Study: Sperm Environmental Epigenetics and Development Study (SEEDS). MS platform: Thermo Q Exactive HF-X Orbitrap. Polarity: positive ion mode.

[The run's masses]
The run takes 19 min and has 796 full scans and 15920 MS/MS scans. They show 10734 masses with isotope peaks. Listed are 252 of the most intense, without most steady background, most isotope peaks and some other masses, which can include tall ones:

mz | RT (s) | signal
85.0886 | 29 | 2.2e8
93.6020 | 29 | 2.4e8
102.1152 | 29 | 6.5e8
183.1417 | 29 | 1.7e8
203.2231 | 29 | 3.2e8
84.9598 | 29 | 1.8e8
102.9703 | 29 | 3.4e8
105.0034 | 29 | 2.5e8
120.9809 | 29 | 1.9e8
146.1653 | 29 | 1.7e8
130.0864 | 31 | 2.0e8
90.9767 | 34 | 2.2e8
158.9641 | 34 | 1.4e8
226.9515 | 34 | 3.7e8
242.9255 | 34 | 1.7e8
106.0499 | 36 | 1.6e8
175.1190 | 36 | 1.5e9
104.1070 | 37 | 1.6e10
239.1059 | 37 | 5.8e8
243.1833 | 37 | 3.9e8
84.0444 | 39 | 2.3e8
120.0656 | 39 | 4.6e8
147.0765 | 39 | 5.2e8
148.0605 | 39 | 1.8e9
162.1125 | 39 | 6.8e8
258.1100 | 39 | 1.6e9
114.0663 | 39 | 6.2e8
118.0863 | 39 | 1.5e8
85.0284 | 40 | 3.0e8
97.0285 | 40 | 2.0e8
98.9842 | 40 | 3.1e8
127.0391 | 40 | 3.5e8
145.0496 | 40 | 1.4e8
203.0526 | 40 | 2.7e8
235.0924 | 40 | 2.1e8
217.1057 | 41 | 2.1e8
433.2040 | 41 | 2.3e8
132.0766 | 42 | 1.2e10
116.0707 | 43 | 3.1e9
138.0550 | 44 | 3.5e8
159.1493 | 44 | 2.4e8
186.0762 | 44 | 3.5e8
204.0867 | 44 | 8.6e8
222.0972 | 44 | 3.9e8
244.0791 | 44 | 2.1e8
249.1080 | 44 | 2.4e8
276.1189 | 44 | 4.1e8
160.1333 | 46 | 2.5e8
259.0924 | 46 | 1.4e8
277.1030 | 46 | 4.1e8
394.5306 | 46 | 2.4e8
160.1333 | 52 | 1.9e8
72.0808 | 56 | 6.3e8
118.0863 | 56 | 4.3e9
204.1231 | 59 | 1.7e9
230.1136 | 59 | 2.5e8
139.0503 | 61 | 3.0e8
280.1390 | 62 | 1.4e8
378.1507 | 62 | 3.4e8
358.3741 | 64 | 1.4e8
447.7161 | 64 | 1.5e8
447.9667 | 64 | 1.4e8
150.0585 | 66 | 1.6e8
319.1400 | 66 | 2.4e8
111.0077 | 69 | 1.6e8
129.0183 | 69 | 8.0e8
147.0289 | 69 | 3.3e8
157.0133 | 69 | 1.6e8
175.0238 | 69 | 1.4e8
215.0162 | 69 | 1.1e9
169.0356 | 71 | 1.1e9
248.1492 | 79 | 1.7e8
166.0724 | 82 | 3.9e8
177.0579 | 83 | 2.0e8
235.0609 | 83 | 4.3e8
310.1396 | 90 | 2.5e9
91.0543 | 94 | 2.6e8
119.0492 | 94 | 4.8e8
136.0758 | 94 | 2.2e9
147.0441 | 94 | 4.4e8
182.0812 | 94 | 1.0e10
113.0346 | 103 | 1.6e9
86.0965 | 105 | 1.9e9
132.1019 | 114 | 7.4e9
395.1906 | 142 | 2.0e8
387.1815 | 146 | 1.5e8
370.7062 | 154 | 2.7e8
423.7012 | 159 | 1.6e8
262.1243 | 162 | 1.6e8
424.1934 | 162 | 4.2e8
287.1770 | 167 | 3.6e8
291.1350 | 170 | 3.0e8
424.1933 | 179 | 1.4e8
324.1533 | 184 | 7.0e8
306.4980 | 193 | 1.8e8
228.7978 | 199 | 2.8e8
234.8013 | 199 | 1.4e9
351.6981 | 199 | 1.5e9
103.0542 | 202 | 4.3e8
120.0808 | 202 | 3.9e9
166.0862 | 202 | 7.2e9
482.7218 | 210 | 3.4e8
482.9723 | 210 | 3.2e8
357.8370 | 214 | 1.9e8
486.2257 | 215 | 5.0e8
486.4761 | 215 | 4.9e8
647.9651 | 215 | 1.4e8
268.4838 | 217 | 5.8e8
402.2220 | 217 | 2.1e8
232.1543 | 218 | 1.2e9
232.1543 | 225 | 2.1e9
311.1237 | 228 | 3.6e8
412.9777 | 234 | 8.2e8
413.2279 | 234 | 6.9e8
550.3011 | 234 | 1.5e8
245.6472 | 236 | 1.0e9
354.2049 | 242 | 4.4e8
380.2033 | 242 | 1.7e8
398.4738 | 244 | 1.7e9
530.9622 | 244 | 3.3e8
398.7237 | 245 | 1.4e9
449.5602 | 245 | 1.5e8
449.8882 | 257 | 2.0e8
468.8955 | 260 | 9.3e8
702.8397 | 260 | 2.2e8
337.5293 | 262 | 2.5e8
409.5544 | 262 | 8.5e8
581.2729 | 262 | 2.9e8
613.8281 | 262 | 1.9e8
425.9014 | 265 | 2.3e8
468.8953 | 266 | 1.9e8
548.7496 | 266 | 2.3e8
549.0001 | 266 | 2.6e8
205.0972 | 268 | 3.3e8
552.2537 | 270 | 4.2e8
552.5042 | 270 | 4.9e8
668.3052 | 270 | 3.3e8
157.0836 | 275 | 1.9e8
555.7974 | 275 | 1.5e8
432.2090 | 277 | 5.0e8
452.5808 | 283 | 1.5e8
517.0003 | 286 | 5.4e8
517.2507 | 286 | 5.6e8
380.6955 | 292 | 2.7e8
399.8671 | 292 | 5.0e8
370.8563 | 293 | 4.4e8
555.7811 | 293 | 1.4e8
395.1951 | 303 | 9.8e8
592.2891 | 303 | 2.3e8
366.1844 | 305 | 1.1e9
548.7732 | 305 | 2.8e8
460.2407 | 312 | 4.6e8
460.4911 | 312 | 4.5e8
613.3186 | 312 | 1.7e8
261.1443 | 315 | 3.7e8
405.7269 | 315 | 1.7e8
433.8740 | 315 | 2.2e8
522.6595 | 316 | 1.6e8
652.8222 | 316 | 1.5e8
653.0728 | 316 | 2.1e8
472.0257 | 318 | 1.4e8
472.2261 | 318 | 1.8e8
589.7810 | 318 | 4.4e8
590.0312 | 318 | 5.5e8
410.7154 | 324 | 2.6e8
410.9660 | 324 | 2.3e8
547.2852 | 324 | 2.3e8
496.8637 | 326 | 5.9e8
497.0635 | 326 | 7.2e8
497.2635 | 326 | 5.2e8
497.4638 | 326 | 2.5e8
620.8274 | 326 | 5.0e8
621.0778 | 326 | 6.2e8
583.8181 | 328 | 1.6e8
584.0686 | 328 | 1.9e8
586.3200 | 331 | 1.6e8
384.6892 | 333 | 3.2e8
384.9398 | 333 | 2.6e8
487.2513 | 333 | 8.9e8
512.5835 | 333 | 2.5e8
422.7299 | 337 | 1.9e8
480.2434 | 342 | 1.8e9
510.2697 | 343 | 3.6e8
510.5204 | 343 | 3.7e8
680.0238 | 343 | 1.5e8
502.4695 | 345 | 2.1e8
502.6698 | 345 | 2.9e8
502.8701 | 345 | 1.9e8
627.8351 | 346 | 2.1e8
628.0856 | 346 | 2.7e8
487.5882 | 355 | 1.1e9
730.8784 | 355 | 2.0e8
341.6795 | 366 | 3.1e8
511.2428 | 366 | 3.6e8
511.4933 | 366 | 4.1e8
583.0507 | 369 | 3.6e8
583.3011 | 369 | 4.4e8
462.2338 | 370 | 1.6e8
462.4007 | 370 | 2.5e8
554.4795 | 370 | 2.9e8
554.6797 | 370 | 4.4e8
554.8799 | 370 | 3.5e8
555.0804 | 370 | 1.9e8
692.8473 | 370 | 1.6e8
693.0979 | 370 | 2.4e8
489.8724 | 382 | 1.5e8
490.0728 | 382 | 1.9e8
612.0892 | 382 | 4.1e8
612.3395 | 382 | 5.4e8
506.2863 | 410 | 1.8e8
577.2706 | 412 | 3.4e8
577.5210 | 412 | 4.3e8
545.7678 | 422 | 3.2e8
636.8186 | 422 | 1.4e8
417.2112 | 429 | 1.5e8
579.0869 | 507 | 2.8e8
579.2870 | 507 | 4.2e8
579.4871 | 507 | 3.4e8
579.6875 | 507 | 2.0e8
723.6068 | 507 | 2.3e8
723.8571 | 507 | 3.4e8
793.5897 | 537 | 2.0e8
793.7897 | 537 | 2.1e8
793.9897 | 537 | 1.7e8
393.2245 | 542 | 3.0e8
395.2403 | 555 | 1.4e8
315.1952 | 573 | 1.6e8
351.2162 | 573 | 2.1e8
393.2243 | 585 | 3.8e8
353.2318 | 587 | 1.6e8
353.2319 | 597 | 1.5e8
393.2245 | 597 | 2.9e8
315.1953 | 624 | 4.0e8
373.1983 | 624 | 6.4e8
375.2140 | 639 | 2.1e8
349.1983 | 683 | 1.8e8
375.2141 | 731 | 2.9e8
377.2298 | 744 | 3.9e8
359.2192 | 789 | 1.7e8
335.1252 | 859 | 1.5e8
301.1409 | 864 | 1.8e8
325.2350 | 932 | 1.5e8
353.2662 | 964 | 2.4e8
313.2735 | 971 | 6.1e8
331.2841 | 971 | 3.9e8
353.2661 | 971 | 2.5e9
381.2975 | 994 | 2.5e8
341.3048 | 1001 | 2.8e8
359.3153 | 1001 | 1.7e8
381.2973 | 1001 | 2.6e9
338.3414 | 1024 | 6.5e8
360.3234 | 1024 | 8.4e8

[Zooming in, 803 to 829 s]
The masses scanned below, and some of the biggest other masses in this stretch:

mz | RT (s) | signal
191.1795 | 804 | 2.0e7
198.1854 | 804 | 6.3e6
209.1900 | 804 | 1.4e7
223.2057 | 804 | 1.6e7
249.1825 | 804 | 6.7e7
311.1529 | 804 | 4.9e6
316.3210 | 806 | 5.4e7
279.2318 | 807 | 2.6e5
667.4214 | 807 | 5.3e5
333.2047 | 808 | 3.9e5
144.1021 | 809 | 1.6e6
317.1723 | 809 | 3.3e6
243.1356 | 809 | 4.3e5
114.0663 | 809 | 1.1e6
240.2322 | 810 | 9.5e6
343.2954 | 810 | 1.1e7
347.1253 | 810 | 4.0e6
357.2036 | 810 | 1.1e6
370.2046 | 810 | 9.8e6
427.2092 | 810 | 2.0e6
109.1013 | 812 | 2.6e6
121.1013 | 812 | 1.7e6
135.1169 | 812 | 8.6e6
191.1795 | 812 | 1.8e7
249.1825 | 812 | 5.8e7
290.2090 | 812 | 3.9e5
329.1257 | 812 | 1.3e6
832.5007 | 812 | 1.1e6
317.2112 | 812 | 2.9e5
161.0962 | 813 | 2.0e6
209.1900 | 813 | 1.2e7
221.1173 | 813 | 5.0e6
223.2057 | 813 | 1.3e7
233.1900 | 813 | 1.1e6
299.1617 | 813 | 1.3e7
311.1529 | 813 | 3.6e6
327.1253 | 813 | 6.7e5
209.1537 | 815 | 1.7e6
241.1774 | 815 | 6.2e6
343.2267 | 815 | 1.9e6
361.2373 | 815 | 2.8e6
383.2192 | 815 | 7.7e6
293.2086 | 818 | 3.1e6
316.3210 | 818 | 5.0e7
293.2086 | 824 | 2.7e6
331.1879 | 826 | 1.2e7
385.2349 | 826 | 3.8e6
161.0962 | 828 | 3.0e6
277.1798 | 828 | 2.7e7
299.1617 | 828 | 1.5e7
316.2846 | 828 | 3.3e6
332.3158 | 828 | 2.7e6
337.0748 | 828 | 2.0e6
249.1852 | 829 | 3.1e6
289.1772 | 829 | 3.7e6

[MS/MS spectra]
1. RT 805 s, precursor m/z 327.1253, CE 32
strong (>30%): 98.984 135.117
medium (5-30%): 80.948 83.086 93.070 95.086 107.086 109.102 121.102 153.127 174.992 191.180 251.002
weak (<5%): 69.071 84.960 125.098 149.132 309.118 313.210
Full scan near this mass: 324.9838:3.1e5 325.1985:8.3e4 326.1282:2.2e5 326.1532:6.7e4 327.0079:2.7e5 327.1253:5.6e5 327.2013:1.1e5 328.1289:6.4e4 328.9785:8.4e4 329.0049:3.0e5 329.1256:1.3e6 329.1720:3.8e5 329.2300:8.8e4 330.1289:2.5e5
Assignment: Low-mass fragments fit 135.117 C10H15+, 121.102 C9H13+, 107.086 C8H11+, 95.086 C7H11+, 93.070 C7H9+.

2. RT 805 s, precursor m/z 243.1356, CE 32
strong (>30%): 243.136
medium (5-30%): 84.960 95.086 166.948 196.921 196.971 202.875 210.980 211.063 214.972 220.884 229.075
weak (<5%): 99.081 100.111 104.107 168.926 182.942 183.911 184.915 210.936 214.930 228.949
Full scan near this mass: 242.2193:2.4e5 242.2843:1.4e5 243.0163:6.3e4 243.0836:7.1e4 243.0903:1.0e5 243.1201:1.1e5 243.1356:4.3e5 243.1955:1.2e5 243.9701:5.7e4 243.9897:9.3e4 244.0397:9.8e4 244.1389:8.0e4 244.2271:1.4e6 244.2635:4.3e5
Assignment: Low-mass fragments fit 104.107 C5H14NO+, 99.081 C6H11O+, 95.086 C7H11+. The spectrum may be mixed.

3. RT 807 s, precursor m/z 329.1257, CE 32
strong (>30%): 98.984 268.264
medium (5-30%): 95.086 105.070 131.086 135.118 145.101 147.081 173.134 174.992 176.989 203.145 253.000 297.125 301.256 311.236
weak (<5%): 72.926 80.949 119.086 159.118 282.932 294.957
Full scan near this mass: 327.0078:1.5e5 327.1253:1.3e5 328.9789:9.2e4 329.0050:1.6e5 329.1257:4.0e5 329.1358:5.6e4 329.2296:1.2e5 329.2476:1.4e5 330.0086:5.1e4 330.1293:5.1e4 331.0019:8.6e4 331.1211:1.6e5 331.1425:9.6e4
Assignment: Low-mass fragments fit 145.101 C11H13+, 131.086 C10H11+, 105.070 C8H9+, 95.086 C7H11+. The spectrum may be mixed.

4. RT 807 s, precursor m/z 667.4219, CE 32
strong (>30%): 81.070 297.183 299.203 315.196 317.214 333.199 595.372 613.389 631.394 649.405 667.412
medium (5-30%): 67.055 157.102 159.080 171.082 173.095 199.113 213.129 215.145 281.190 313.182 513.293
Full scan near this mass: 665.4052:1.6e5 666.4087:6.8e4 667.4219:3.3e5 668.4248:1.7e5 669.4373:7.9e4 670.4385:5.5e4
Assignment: Losses from the precursor: 3 H2O to 613.389. Tentative composition C40H59O8+. A better scan would help confirm this.

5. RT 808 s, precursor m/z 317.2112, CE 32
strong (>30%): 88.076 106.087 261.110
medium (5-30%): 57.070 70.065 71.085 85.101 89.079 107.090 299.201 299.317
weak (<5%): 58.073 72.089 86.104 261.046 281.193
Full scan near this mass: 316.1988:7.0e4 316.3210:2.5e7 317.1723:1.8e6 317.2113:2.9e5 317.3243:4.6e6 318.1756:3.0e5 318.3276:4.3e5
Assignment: Low-mass fragments fit 106.087 C4H12NO2+, 88.076 C4H10NO+, 71.085 C5H11+, 70.065 C4H8N+, 57.070 C4H9+. The spectrum may be mixed.

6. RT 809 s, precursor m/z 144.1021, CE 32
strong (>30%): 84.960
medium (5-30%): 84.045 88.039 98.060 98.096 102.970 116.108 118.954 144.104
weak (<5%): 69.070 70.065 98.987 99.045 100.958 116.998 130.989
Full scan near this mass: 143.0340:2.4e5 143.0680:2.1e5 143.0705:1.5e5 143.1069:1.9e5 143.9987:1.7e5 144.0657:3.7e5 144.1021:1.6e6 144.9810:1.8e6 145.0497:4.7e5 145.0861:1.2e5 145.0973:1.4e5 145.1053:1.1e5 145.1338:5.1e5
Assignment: Losses from the precursor: CH2O2 to 98.096, C2H6O to 98.060. Composition C7H14NO2+; not identified further. Some main peaks are unassigned, so the spectrum may be mixed.

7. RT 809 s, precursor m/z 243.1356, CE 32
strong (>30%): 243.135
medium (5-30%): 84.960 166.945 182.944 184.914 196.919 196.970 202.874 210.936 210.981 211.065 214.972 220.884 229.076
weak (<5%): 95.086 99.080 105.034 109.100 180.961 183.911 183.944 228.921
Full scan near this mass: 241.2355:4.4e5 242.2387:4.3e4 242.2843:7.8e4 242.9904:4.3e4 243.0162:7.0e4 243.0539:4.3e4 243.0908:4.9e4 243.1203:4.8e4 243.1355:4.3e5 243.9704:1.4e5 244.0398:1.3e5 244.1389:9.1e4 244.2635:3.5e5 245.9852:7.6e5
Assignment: Low-mass fragments fit 99.080 C6H11O+, 95.086 C7H11+.

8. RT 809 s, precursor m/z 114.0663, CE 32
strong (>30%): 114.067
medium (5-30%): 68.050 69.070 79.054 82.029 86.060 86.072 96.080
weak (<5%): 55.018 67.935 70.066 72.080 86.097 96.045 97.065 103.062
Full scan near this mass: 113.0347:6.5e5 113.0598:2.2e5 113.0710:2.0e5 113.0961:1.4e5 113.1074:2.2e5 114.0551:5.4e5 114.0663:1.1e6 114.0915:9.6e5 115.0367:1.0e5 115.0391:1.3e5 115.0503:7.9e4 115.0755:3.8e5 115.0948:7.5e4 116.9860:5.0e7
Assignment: Losses from the precursor: CO to 86.072. Composition C4H8N3O+; not identified further. The spectrum may be mixed.

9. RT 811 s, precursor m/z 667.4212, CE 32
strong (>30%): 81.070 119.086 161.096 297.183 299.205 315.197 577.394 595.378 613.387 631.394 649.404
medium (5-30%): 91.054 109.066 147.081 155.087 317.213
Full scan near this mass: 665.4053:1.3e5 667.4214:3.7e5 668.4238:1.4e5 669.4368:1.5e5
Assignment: Tentative composition C40H59O8+.

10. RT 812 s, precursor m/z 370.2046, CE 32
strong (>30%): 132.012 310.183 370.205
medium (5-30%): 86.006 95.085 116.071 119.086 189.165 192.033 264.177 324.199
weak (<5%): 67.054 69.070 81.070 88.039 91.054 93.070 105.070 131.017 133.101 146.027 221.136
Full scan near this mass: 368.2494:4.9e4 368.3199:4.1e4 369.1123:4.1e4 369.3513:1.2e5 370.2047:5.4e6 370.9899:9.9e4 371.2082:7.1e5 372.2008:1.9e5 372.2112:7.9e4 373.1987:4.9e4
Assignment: Losses from the precursor: CH2O2 to 324.199, C2H4O2 to 310.183. Ion C19H32NO4S+, likely [M+H]+ of C19H31NO4S; structure open. Confidence 0.88.

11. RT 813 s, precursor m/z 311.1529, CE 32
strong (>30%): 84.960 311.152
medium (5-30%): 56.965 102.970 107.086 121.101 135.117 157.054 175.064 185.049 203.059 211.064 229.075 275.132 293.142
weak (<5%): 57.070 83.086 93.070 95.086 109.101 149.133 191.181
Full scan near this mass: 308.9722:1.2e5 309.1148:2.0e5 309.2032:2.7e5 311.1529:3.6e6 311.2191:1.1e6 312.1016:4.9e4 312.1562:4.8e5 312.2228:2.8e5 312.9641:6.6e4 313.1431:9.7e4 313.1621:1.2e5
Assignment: Losses from the precursor: H2O to 293.142, 2 H2O to 275.132. Low-mass fragments fit 135.117 C10H15+, 121.101 C9H13+, 107.086 C8H11+.

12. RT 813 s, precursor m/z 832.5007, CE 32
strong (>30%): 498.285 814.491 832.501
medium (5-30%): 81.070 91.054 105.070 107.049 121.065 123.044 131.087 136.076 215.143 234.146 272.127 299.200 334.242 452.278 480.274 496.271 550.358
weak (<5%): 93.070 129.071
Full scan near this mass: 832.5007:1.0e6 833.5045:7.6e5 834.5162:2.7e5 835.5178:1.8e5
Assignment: Losses from the precursor: H2O to 814.491. Low-mass fragments fit 123.044 C7H7O2+, 121.065 C8H9O+, 107.049 C7H7O+, 105.070 C8H9+, 91.054 C7H7+.

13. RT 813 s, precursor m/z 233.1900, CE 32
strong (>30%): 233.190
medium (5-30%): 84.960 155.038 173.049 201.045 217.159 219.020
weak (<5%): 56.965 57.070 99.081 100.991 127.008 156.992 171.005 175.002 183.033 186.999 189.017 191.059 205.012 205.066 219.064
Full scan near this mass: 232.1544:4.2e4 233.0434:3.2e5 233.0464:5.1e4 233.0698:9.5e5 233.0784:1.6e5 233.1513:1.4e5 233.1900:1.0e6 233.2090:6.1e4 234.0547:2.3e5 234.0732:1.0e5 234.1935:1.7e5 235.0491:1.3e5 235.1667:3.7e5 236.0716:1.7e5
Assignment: Low-mass fragments fit 99.081 C6H11O+, 57.070 C4H9+. The spectrum may be mixed.

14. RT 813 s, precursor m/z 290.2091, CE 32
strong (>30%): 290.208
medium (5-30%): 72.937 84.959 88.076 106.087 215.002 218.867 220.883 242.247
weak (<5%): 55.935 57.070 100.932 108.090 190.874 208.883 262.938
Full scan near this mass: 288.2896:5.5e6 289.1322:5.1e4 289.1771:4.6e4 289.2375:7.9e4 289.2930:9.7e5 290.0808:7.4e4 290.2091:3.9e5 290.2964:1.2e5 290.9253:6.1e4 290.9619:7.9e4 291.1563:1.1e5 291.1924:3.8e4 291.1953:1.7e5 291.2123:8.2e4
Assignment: Composition C16H29NNaO2+; not identified further. Another ion of the same compound would help confirm this.

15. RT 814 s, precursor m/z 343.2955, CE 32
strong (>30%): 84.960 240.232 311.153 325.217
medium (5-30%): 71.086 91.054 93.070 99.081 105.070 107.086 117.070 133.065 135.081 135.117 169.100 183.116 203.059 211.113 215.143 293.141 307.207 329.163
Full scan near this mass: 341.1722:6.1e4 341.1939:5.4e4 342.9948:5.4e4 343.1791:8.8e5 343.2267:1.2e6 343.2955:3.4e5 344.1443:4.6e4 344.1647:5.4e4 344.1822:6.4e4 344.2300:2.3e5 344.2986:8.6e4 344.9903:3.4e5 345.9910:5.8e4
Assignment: Composition C19H39N2O3+; not identified further. A better scan would help confirm this. The spectrum may be mixed.

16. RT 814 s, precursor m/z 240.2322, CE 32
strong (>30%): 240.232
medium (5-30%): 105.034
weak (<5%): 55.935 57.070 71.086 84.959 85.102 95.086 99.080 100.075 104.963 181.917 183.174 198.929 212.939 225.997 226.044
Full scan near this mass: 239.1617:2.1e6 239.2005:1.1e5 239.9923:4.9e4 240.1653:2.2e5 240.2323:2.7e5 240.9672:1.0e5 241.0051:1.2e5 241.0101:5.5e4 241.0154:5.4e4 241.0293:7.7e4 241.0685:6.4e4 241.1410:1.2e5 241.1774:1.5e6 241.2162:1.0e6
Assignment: Tentative composition C15H30NO+. The spectrum may be mixed.

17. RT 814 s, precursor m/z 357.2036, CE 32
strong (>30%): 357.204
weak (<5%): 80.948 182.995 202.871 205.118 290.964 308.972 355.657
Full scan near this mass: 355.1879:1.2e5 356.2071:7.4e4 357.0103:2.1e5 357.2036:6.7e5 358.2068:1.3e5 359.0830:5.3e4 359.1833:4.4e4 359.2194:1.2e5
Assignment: Tentative composition C20H30NaO4+. A better scan would help confirm this.

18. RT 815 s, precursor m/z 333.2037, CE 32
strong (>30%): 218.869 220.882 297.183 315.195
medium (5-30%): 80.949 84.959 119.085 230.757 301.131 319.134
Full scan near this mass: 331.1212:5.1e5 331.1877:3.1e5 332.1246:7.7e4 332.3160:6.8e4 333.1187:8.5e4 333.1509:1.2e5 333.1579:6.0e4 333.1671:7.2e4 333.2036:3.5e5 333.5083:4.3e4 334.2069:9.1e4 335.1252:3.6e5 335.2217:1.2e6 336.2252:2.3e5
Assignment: Losses from the precursor: 2 H2O to 297.183. Low-mass fragments fit 119.085 C9H11+. The spectrum may be mixed.

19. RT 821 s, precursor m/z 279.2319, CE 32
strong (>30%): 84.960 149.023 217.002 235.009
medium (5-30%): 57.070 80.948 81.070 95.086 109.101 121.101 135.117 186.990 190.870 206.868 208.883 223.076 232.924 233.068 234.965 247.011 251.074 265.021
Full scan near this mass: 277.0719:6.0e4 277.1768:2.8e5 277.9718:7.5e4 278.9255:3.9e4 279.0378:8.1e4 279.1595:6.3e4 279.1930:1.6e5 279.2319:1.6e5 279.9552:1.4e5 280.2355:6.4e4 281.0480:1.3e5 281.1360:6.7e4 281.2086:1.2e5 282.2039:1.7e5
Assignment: Tentative composition C18H31O2+. Another ion of the same compound would help confirm this. Some main peaks are unassigned, so the spectrum may be mixed. The spectrum may be mixed.

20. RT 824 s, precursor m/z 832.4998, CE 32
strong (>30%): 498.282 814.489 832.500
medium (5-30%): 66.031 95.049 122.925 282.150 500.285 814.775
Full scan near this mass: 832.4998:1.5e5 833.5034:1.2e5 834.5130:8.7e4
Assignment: Losses from the precursor: H2O to 814.489. Low-mass fragments fit 95.049 C6H7O+.

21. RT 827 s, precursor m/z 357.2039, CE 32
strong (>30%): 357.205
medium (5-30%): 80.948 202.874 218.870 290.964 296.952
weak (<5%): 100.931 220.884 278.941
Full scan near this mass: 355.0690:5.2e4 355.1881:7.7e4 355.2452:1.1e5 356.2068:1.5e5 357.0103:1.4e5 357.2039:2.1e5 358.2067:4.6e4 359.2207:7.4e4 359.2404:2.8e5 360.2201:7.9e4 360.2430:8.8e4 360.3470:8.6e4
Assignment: Tentative composition C20H30NaO4+. A better scan would help confirm this.

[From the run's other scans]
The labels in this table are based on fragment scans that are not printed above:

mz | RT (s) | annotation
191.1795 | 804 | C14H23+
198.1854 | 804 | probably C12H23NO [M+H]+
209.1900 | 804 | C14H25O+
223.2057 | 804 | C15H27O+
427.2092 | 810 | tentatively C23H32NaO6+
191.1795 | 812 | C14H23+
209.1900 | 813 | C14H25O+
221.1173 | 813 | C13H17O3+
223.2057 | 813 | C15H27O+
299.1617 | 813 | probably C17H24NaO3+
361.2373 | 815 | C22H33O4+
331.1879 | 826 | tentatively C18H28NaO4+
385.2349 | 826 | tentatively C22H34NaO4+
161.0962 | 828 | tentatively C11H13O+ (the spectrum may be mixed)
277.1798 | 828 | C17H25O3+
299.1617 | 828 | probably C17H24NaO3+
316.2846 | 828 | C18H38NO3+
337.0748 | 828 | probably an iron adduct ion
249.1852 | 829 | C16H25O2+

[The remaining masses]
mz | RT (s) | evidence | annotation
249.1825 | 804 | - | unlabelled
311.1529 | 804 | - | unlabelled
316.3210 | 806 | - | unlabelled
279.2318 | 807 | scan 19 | tentatively C18H31O2+ (the spectrum may be mixed)
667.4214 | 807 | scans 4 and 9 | tentatively C40H59O8+
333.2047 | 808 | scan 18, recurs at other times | unlabelled (perhaps background, or a peak's tail)
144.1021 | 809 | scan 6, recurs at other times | probably C7H14NO2+ (the spectrum may be mixed) (perhaps background, or a peak's tail)
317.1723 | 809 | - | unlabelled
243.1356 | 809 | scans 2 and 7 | unlabelled
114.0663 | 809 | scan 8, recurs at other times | probably C4H8N3O+ (the spectrum may be mixed) (perhaps background, or a peak's tail)
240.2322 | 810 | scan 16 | tentatively C15H30NO+ (the spectrum may be mixed)
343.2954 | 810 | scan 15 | probably C19H39N2O3+ (the spectrum may be mixed)
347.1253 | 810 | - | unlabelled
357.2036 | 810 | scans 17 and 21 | tentatively C20H30NaO4+
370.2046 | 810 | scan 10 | probably C19H31NO4S [M+H]+
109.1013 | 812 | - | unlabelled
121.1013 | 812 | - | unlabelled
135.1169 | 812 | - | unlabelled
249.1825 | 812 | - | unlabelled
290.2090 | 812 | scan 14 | probably C16H29NNaO2+
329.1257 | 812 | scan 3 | unlabelled
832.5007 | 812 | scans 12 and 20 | unlabelled
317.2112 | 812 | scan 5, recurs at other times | unlabelled (perhaps background, or a peak's tail)
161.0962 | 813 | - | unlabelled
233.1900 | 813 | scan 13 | unlabelled
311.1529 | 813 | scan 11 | unlabelled
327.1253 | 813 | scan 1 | unlabelled
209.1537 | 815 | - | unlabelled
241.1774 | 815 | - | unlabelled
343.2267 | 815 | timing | probably [M+H-H2O]+ of the molecule that gives 361.2373 (C22H32O4)
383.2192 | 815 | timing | probably [M+Na]+ of the molecule that gives 361.2373 (C22H32O4)
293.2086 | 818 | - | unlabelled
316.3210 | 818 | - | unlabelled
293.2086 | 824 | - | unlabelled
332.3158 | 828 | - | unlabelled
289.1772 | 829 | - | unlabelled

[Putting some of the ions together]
- At 815 s, 3 masses probably come from one molecule, C22H32O4: 361.2373 [M+H]+, 383.2192 [M+Na]+ and 343.2267 [M+H-H2O]+.